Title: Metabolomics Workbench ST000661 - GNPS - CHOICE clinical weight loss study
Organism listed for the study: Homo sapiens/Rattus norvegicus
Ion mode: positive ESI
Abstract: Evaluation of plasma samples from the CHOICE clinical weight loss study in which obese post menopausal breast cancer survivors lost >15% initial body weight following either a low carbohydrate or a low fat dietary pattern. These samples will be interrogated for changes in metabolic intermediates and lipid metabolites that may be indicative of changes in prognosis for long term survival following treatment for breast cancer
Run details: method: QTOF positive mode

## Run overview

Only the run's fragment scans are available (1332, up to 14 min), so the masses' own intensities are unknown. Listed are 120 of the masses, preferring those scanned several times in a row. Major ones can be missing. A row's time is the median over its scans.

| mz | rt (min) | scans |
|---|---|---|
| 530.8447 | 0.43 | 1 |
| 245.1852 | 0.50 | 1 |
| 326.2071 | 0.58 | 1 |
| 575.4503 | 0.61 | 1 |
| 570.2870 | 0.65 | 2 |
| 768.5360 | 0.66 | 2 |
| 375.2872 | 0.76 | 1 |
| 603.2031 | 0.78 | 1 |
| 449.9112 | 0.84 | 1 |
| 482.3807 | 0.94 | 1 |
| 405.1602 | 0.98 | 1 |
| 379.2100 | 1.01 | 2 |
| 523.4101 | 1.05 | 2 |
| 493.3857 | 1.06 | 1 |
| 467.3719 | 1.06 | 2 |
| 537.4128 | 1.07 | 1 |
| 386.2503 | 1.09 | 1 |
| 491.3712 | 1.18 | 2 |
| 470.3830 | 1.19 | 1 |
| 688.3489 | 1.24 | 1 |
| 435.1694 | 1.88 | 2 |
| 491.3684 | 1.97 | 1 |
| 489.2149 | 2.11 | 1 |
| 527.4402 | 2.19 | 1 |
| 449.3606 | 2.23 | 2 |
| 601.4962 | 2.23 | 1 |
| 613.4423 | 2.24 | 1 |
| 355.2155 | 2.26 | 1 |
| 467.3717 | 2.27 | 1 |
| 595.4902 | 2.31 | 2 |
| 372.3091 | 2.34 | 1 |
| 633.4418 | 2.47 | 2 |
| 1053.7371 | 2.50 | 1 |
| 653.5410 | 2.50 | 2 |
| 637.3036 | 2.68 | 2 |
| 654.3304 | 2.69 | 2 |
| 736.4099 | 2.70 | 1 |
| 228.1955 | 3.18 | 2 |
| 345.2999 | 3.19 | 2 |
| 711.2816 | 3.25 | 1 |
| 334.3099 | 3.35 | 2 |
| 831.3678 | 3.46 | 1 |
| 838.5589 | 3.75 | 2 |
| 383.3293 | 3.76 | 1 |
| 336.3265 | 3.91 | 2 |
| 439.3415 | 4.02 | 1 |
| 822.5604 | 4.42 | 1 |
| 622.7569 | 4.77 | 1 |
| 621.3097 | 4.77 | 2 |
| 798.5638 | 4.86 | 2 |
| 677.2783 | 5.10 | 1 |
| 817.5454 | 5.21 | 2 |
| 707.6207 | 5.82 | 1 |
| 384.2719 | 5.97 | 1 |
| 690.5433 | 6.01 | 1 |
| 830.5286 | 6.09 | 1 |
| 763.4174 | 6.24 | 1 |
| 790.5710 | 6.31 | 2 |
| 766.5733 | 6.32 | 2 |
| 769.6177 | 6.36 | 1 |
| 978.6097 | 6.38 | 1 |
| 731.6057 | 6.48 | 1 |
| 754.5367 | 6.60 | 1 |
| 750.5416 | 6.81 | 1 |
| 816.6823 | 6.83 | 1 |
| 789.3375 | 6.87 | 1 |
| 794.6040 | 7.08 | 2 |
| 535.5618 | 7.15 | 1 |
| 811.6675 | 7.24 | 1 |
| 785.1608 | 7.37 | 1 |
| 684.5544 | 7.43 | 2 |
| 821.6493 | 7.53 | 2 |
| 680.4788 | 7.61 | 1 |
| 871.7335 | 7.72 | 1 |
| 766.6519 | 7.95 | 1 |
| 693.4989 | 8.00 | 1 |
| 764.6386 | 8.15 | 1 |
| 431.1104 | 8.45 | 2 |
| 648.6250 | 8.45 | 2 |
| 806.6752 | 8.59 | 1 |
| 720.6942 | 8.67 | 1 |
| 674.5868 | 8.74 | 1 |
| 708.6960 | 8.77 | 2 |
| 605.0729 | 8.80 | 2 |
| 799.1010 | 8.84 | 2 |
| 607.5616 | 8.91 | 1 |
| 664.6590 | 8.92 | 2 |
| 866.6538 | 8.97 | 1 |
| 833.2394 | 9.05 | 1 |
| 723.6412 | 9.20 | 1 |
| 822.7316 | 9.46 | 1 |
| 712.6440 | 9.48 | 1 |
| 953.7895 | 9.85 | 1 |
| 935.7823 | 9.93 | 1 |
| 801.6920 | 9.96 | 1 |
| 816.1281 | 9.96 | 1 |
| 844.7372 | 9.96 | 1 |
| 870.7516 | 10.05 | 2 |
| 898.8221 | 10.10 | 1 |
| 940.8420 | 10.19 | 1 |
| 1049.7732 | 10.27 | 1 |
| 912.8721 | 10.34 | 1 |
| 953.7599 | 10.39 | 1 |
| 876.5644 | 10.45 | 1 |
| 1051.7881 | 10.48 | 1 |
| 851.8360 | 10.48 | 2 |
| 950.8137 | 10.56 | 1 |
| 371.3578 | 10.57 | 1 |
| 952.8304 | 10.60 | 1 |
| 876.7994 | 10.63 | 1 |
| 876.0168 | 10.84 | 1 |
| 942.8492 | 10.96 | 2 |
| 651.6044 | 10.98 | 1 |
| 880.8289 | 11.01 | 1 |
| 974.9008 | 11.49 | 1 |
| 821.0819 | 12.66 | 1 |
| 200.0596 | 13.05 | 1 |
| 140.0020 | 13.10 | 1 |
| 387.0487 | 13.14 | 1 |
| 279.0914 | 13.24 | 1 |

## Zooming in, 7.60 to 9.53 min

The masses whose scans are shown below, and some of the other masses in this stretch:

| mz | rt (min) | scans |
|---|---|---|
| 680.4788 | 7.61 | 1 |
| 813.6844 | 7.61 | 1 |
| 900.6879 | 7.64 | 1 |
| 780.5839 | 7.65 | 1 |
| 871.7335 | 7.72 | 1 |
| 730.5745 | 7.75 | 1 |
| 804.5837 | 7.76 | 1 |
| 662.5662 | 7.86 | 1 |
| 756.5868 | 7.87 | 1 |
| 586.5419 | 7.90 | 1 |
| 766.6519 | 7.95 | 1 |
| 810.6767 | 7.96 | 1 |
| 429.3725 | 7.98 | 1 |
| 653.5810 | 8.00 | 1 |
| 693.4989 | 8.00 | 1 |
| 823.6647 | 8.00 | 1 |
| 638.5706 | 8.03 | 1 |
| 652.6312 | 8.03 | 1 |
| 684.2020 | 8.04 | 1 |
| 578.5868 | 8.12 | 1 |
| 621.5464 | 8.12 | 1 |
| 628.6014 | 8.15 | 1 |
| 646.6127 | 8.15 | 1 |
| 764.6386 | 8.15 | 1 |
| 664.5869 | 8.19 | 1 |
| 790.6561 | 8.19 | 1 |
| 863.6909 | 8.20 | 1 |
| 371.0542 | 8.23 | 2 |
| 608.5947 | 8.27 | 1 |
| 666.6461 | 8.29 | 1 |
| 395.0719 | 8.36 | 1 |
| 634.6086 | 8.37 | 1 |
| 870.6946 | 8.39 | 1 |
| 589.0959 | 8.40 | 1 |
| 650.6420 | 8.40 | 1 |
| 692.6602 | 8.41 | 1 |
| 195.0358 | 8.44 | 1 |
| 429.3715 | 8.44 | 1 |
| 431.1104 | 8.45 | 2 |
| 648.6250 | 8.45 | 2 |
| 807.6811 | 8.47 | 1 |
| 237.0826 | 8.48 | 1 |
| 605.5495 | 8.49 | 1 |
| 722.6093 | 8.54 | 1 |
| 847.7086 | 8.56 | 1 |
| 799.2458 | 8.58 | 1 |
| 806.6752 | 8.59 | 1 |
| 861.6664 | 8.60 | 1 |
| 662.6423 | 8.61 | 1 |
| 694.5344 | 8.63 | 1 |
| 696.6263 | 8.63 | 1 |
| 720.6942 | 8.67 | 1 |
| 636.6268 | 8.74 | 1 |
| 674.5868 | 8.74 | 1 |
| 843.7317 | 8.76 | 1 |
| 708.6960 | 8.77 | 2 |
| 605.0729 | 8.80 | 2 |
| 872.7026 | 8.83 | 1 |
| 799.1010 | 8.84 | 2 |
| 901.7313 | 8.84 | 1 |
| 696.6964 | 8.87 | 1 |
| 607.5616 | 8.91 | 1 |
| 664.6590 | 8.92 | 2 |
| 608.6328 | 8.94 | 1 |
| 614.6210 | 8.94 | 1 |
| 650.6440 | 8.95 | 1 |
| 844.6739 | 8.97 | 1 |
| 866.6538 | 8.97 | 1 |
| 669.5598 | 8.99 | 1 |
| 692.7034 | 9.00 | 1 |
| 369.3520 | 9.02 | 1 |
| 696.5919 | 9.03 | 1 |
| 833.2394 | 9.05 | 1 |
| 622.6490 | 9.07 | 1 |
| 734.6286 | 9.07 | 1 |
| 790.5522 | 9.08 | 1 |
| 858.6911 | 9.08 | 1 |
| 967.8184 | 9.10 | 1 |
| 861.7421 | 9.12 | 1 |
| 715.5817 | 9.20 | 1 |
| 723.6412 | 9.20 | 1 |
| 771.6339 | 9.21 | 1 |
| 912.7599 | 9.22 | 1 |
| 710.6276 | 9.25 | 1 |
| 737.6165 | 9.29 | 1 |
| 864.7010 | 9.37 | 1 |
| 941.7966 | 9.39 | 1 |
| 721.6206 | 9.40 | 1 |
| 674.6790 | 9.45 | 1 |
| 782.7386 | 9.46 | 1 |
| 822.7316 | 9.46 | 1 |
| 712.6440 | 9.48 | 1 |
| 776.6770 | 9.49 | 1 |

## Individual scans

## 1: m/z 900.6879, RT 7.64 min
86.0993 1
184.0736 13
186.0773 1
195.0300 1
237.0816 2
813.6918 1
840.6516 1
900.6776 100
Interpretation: Ion C54H95NO7P+, likely [M+H]+ of C54H94NO7P; structure open. Estimated probability 0.91. Likely class: Glycerophospholipids.
Assigned peaks:
- m/z 900.6776 C54H95NO7P+ precursor
- m/z 813.6918 C52H94O4P+
- m/z 184.0736 C5H15NO4P+

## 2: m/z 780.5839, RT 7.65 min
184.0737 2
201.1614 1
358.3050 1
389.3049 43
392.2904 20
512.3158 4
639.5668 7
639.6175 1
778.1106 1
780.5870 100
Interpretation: Composition C45H83NO7P+; not identified further. Estimated probability 1.00.
Assigned peaks:
- m/z 780.5870 C45H83NO7P+ precursor
- m/z 512.3158 C27H47NO6P+
- m/z 392.2904 C24H40O4+•
- m/z 389.3049 C25H41O3+
- m/z 184.0737 C5H15NO4P+

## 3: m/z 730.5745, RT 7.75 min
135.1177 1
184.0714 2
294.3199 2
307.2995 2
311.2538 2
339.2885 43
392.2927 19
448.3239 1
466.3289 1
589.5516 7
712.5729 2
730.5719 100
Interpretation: Composition C41H81NO7P+; not identified further. Estimated probability 1.00.
Assigned peaks:
- m/z 730.5719 C41H81NO7P+ precursor
- m/z 392.2927 C20H43NO4P+
- m/z 339.2885 C21H39O3+
- m/z 307.2995 C21H39O+

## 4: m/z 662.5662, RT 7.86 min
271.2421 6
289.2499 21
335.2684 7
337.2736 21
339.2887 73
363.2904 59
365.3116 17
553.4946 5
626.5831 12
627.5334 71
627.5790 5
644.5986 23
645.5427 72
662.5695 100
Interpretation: Ion C41H76NO5+, likely [M+NH4]+ of C41H72O5; structure open. Estimated probability 0.98. Likely class: Glycerolipids.
Assigned peaks:
- m/z 662.5695 C41H76NO5+ precursor
- m/z 645.5427 C41H73O5+
- m/z 627.5334 C41H71O4+
- m/z 363.2904 C23H39O3+
- m/z 339.2887 C21H39O3+
- m/z 337.2736 C21H37O3+
- m/z 271.2421 C20H31+

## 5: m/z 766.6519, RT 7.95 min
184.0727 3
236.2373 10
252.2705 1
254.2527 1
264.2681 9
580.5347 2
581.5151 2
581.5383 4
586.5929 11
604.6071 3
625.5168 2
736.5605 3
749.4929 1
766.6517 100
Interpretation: Ion C46H88NO7+, likely [M+H-H2O]+ of C46H89NO8; structure open. Estimated probability 0.88.
Assigned peaks:
- m/z 766.6517 C46H88NO7+ precursor
- m/z 586.5929 C40H76NO+
- m/z 581.5151 C36H69O5+
- m/z 264.2681 C18H34N+
- m/z 236.2373 C16H30N+

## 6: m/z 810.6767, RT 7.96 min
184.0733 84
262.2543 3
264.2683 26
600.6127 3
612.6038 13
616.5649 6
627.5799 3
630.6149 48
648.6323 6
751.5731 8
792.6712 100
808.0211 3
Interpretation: Losses from the precursor: H2O to 792.6712, C6H12O6 to 630.6149.

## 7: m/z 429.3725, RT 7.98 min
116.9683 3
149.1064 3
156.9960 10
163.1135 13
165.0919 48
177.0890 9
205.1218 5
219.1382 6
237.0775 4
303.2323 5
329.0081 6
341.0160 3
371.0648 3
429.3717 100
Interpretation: Best ion formula, uncertain: C29H49O2+. Estimated probability 0.56.
Assigned peaks:
- m/z 429.3717 C29H49O2+ precursor
- m/z 303.2323 C20H31O2+
- m/z 219.1382 C14H19O2+
- m/z 205.1218 C13H17O2+
- m/z 165.0919 C10H13O2+

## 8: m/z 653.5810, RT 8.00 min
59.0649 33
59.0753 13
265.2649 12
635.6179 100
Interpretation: Composition C39H77N2O5+; not identified further. This ion alone may not settle the call.

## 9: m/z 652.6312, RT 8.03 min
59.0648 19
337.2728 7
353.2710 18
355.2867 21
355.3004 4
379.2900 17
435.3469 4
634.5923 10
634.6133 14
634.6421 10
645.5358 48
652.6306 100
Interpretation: Reads as inorganic or metal-containing ion. This scan alone may not settle the call. Estimated probability 0.78.

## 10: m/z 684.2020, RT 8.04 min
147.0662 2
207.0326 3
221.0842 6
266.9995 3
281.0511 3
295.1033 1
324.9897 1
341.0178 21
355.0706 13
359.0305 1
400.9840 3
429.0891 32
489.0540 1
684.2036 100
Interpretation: Reads as siloxane background ion. Estimated probability 0.95.

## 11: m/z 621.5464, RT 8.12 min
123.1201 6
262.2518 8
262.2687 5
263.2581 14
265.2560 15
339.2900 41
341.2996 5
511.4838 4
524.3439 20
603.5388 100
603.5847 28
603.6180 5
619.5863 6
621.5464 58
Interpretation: Best ion formula, uncertain: C39H73O5+. This ion alone may not settle the call.

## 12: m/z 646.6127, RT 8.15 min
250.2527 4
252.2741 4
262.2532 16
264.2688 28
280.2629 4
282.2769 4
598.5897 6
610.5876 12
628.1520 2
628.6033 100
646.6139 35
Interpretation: Composition C42H80NO3+; not identified further. Estimated probability 0.99. Likely class: Sphingolipids.
Assigned peaks:
- m/z 646.6139 C42H80NO3+ precursor
- m/z 628.6033 C42H78NO2+
- m/z 598.5897 C41H76NO+
- m/z 280.2629 C18H34NO+
- m/z 264.2688 C18H34N+
- m/z 262.2532 C18H32N+
- m/z 250.2527 C17H32N+

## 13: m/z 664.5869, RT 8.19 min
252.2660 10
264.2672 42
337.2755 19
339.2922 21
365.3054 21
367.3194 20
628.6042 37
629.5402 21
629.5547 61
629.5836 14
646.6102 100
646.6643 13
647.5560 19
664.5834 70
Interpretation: Level 4: C41H78NO5+.
Assigned peaks:
- m/z 664.5834 C41H78NO5+ precursor
- m/z 367.3194 C23H43O3+
- m/z 365.3054 C23H41O3+
- m/z 339.2922 C24H37N+•
- m/z 337.2755 C21H37O3+

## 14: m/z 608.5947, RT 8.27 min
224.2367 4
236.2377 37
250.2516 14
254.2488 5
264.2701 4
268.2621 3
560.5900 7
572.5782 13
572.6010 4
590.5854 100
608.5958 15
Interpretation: A weak lead: Cer 39:1;O2, C39H77NO3, [M+H]+. Estimated probability 0.61.
Assigned peaks:
- m/z 608.5958 C39H78NO3+ precursor
- m/z 590.5854 C39H76NO2+
- m/z 572.5782 C39H74NO+
- m/z 264.2701 C18H34N+
- m/z 254.2488 C16H32NO+
- m/z 236.2377 C16H30N+

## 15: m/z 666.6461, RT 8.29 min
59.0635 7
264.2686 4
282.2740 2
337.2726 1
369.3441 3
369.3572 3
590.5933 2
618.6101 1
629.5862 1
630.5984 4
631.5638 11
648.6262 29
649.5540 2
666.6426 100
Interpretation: Reads as inorganic or metal-containing ion. This scan alone may not settle the call. Estimated probability 0.78.

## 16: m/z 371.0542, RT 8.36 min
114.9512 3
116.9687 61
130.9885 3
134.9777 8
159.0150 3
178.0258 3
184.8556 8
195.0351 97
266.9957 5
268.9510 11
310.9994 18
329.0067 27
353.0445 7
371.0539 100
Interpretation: Reads as metal adduct ion. Estimated probability 0.78.

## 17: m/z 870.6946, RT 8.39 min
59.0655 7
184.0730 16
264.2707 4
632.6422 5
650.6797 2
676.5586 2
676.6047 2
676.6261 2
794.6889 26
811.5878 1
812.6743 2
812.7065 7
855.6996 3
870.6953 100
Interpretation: Composition C50H97NO8P+; not identified further.

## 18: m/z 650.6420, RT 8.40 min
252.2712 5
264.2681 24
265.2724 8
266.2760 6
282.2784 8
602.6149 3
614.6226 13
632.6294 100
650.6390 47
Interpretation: Composition C42H84NO3+; not identified further. This scan alone may not settle the call.

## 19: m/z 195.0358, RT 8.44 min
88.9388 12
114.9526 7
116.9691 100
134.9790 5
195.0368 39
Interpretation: Reads as inorganic or metal-containing ion. Estimated probability 0.80.

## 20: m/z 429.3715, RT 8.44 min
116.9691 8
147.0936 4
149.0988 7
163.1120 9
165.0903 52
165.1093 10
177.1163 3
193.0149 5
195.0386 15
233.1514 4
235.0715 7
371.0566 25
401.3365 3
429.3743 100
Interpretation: Composition C29H49O2+; not identified further. This scan alone may not settle the call.

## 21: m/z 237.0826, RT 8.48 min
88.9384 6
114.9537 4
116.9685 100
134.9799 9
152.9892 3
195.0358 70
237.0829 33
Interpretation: Reads as inorganic or metal-containing ion. Estimated probability 0.93.

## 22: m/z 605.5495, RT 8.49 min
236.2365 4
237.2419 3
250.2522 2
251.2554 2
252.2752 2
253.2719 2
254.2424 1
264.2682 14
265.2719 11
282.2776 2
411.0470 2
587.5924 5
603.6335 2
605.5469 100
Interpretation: Best ion formula, uncertain: C39H73O4+. This ion alone may not settle the call.

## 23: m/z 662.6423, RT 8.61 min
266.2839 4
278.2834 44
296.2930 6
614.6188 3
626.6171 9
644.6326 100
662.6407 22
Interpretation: A weak lead: Cer 43:2;O2, C43H83NO3, [M+H]+. Estimated probability 0.59.
Assigned peaks:
- m/z 662.6407 C43H84NO3+ precursor
- m/z 644.6326 C43H82NO2+
- m/z 278.2834 C19H36N+
- m/z 266.2839 C18H36N+

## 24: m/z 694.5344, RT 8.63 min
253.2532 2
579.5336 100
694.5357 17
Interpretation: Best ion formula, uncertain: C37H77NO8P+. This ion alone may not settle the call.

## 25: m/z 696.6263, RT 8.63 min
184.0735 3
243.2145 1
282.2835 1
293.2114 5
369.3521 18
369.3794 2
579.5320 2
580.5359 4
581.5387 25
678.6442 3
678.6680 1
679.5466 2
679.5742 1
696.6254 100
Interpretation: Best ion formula, uncertain: C44H83NNaO3+. This ion alone may not settle the call.

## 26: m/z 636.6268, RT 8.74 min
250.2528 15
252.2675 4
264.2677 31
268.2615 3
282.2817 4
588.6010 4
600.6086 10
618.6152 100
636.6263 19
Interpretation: Best ion formula, uncertain: C41H82NO3+. This ion alone may not settle the call.

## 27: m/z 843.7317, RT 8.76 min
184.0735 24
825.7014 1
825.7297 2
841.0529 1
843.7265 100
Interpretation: Best ion formula, uncertain: C49H100N2O6P+. Estimated probability 0.84. Likely class: Sphingolipids.
Assigned peaks:
- m/z 843.7265 C49H100N2O6P+ precursor
- m/z 184.0735 C5H15NO4P+

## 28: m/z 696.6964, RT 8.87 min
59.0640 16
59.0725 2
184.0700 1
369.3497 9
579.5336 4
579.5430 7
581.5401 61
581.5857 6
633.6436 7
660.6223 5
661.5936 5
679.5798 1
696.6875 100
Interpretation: Reads as inorganic or metal-containing ion. Estimated probability 0.80.

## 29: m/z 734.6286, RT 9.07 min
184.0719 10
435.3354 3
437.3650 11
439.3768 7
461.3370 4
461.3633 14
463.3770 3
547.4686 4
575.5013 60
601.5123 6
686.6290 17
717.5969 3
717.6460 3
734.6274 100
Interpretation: Composition C45H84NO6+; not identified further. Estimated probability 0.98. Likely class: Glycerolipids.
Assigned peaks:
- m/z 734.6274 C45H84NO6+ precursor
- m/z 575.5013 C37H67O4+
- m/z 463.3770 C29H51O4+
- m/z 461.3633 C29H49O4+
- m/z 439.3768 C27H51O4+
- m/z 437.3650 C27H49O4+

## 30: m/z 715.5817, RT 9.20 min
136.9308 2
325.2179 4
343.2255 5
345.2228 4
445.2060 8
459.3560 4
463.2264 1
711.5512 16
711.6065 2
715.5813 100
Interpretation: Best ion formula, uncertain: C43H80NaO6+. This ion alone may not settle the call.

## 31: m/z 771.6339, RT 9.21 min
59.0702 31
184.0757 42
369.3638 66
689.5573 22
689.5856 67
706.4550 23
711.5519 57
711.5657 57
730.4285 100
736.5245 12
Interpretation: Best ion formula, uncertain: C44H88N2O6P+. Estimated probability 0.59.
Assigned peaks:
- m/z 711.5657 C42H80O6P+
- m/z 689.5573 C38H78N2O6P+
- m/z 184.0757 C12H10NO+

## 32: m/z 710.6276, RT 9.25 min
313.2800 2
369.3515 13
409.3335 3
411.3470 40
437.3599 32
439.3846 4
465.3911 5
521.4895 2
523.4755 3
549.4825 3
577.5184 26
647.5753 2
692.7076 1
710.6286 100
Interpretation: triacylglycerol; TG 40:1; C43H80O6; [M+NH4]+. Sum composition; the individual chains are not resolved.
Assigned peaks:
- m/z 710.6286 C43H84NO6+ precursor
- m/z 577.5184 C37H69O4+
- m/z 411.3470 C25H47O4+
- m/z 409.3335 C25H45O4+
- m/z 369.3515 C27H45+

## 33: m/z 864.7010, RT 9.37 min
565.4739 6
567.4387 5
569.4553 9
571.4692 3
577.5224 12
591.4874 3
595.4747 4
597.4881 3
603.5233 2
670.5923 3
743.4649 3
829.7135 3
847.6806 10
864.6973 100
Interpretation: The ion is best explained as C55H94NO6+.
Assigned peaks:
- m/z 847.6806 C55H91O6+
- m/z 670.5923 C47H76NO+
- m/z 603.5233 C38H69NO4+•
- m/z 597.4881 C39H65O4+
- m/z 595.4747 C39H63O4+
- m/z 591.4874 C36H65NO5+•
- m/z 569.4553 C37H61O4+
- m/z 567.4387 C37H59O4+

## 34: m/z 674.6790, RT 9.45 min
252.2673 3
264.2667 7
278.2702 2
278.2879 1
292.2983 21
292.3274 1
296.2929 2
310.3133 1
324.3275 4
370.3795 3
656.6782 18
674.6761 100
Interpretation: Fragments are those of a ceramide. Mass fits Cer 45:1;O2, C45H89NO3, as [M+H-H2O]+.
Assigned peaks:
- m/z 674.6761 C45H88NO2+ precursor
- m/z 324.3275 C21H42NO+

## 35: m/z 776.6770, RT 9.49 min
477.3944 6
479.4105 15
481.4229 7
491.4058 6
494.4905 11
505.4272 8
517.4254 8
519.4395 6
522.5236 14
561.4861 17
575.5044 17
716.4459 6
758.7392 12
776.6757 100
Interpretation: Composition C48H90NO6+; not identified further. Estimated probability 0.96. Likely class: Glycerolipids.
Assigned peaks:
- m/z 776.6757 C48H90NO6+ precursor
- m/z 575.5044 C37H67O4+
- m/z 561.4861 C36H65O4+
- m/z 522.5236 C34H68NO2+
- m/z 519.4395 C33H59O4+
- m/z 517.4254 C33H57O4+
- m/z 505.4272 C32H57O4+
- m/z 481.4229 C30H57O4+
- m/z 479.4105 C30H55O4+
- m/z 477.3944 C30H53O4+

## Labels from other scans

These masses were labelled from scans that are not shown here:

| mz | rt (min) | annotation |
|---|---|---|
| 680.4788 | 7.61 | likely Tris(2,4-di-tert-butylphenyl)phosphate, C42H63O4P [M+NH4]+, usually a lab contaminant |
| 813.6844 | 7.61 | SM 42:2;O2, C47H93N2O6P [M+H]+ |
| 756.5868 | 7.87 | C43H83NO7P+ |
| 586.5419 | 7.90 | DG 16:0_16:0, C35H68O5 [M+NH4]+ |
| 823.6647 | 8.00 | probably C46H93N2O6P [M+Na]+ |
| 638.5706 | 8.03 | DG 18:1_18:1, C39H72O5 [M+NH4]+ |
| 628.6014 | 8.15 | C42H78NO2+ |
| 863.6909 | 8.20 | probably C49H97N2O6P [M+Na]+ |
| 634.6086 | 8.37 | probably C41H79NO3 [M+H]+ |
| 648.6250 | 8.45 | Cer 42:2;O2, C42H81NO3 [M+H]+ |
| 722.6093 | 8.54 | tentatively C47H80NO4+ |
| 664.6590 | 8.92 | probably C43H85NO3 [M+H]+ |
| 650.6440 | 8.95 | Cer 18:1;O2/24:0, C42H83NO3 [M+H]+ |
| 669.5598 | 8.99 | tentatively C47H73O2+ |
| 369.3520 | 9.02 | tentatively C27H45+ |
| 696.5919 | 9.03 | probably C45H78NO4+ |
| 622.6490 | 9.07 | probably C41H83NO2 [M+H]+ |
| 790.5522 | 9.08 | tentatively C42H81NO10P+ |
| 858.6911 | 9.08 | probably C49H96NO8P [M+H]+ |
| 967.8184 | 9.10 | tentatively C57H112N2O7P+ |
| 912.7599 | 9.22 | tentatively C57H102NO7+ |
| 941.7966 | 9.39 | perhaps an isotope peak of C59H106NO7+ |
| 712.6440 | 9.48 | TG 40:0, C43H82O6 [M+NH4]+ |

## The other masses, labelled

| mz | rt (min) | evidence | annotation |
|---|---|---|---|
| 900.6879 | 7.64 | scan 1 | probably C54H94NO7P [M+H]+ |
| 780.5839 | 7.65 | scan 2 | C45H83NO7P+ |
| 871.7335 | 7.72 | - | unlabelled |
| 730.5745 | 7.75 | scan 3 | C41H81NO7P+ |
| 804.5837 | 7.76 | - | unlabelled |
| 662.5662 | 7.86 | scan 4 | probably C41H72O5 [M+NH4]+ |
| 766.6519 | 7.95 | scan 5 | probably C46H89NO8 [M+H-H2O]+ |
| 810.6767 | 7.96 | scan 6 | unlabelled |
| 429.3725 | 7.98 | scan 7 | tentatively C29H49O2+ |
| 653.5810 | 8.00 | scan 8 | probably C39H77N2O5+ |
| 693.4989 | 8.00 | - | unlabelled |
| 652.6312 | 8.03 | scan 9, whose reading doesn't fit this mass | unlabelled |
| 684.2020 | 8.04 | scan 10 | probably a siloxane background ion |
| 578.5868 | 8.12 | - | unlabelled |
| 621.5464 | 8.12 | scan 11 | tentatively C39H73O5+ |
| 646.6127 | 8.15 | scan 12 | C42H80NO3+ |
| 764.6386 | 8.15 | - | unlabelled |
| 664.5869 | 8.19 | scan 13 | C41H78NO5+ |
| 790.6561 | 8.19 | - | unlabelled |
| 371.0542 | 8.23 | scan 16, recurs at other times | probably a metal adduct ion (perhaps background, or a peak's tail) |
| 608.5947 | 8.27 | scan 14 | tentatively Cer 39:1;O2, C39H77NO3 [M+H]+ |
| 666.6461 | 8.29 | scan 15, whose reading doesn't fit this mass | unlabelled |
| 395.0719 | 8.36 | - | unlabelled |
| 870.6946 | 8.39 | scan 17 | probably C50H97NO8P+ |
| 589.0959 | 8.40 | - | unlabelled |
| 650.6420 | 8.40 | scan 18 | probably C42H84NO3+ |
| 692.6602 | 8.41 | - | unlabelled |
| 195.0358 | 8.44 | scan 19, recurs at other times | probably an inorganic or metal-containing ion (perhaps background, or a peak's tail) |
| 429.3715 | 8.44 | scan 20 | probably C29H49O2+ |
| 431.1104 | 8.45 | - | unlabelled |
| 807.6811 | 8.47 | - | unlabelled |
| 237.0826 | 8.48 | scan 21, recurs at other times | probably an inorganic or metal-containing ion (perhaps background, or a peak's tail) |
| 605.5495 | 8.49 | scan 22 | tentatively C39H73O4+ |
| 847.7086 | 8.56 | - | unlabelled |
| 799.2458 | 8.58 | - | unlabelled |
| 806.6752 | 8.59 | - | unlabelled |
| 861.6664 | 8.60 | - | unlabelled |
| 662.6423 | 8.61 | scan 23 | tentatively Cer 43:2;O2, C43H83NO3 [M+H]+ |
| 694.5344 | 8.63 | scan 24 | tentatively C37H77NO8P+ |
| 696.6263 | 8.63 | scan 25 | tentatively C44H83NNaO3+ |
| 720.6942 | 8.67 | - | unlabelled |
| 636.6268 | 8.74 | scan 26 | tentatively C41H82NO3+ |
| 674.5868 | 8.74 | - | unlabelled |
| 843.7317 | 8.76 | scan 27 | tentatively C49H100N2O6P+ |
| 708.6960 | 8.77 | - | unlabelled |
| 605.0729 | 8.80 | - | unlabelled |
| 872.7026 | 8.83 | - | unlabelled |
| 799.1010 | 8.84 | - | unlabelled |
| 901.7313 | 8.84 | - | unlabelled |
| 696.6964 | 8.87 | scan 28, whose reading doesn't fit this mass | unlabelled |
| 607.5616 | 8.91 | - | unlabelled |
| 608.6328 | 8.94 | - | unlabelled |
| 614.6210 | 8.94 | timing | probably [M+H-2H2O]+ of the molecule that gives 650.6440 (Cer 18:1;O2/24:0) |
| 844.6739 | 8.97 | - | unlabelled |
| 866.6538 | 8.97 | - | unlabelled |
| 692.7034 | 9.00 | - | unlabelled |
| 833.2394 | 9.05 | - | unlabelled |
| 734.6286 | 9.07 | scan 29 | C45H84NO6+ |
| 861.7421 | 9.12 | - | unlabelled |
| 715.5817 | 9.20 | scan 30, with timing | probably [M+Na]+ of the molecule that gives 710.6276 (TG 40:1) |
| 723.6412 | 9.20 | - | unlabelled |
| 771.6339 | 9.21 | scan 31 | tentatively C44H88N2O6P+ |
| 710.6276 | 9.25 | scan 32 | TG 40:1, C43H80O6 [M+NH4]+ |
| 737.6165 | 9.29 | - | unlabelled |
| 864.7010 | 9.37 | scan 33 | C55H94NO6+ |
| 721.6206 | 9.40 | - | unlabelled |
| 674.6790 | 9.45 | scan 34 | Cer 45:1;O2, C45H89NO3 [M+H-H2O]+ |
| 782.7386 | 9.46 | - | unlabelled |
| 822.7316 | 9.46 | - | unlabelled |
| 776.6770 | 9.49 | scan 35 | C48H90NO6+ |

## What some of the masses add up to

- At 8.95 min, 2 masses probably come from one molecule, Cer 18:1;O2/24:0 (C42H83NO3): 650.6440 [M+H]+ and 614.6210 [M+H-2H2O]+.
- At 9.25 min, 2 masses probably come from one molecule, TG 40:1 (C43H80O6): 710.6276 [M+NH4]+ and 715.5817 [M+Na]+.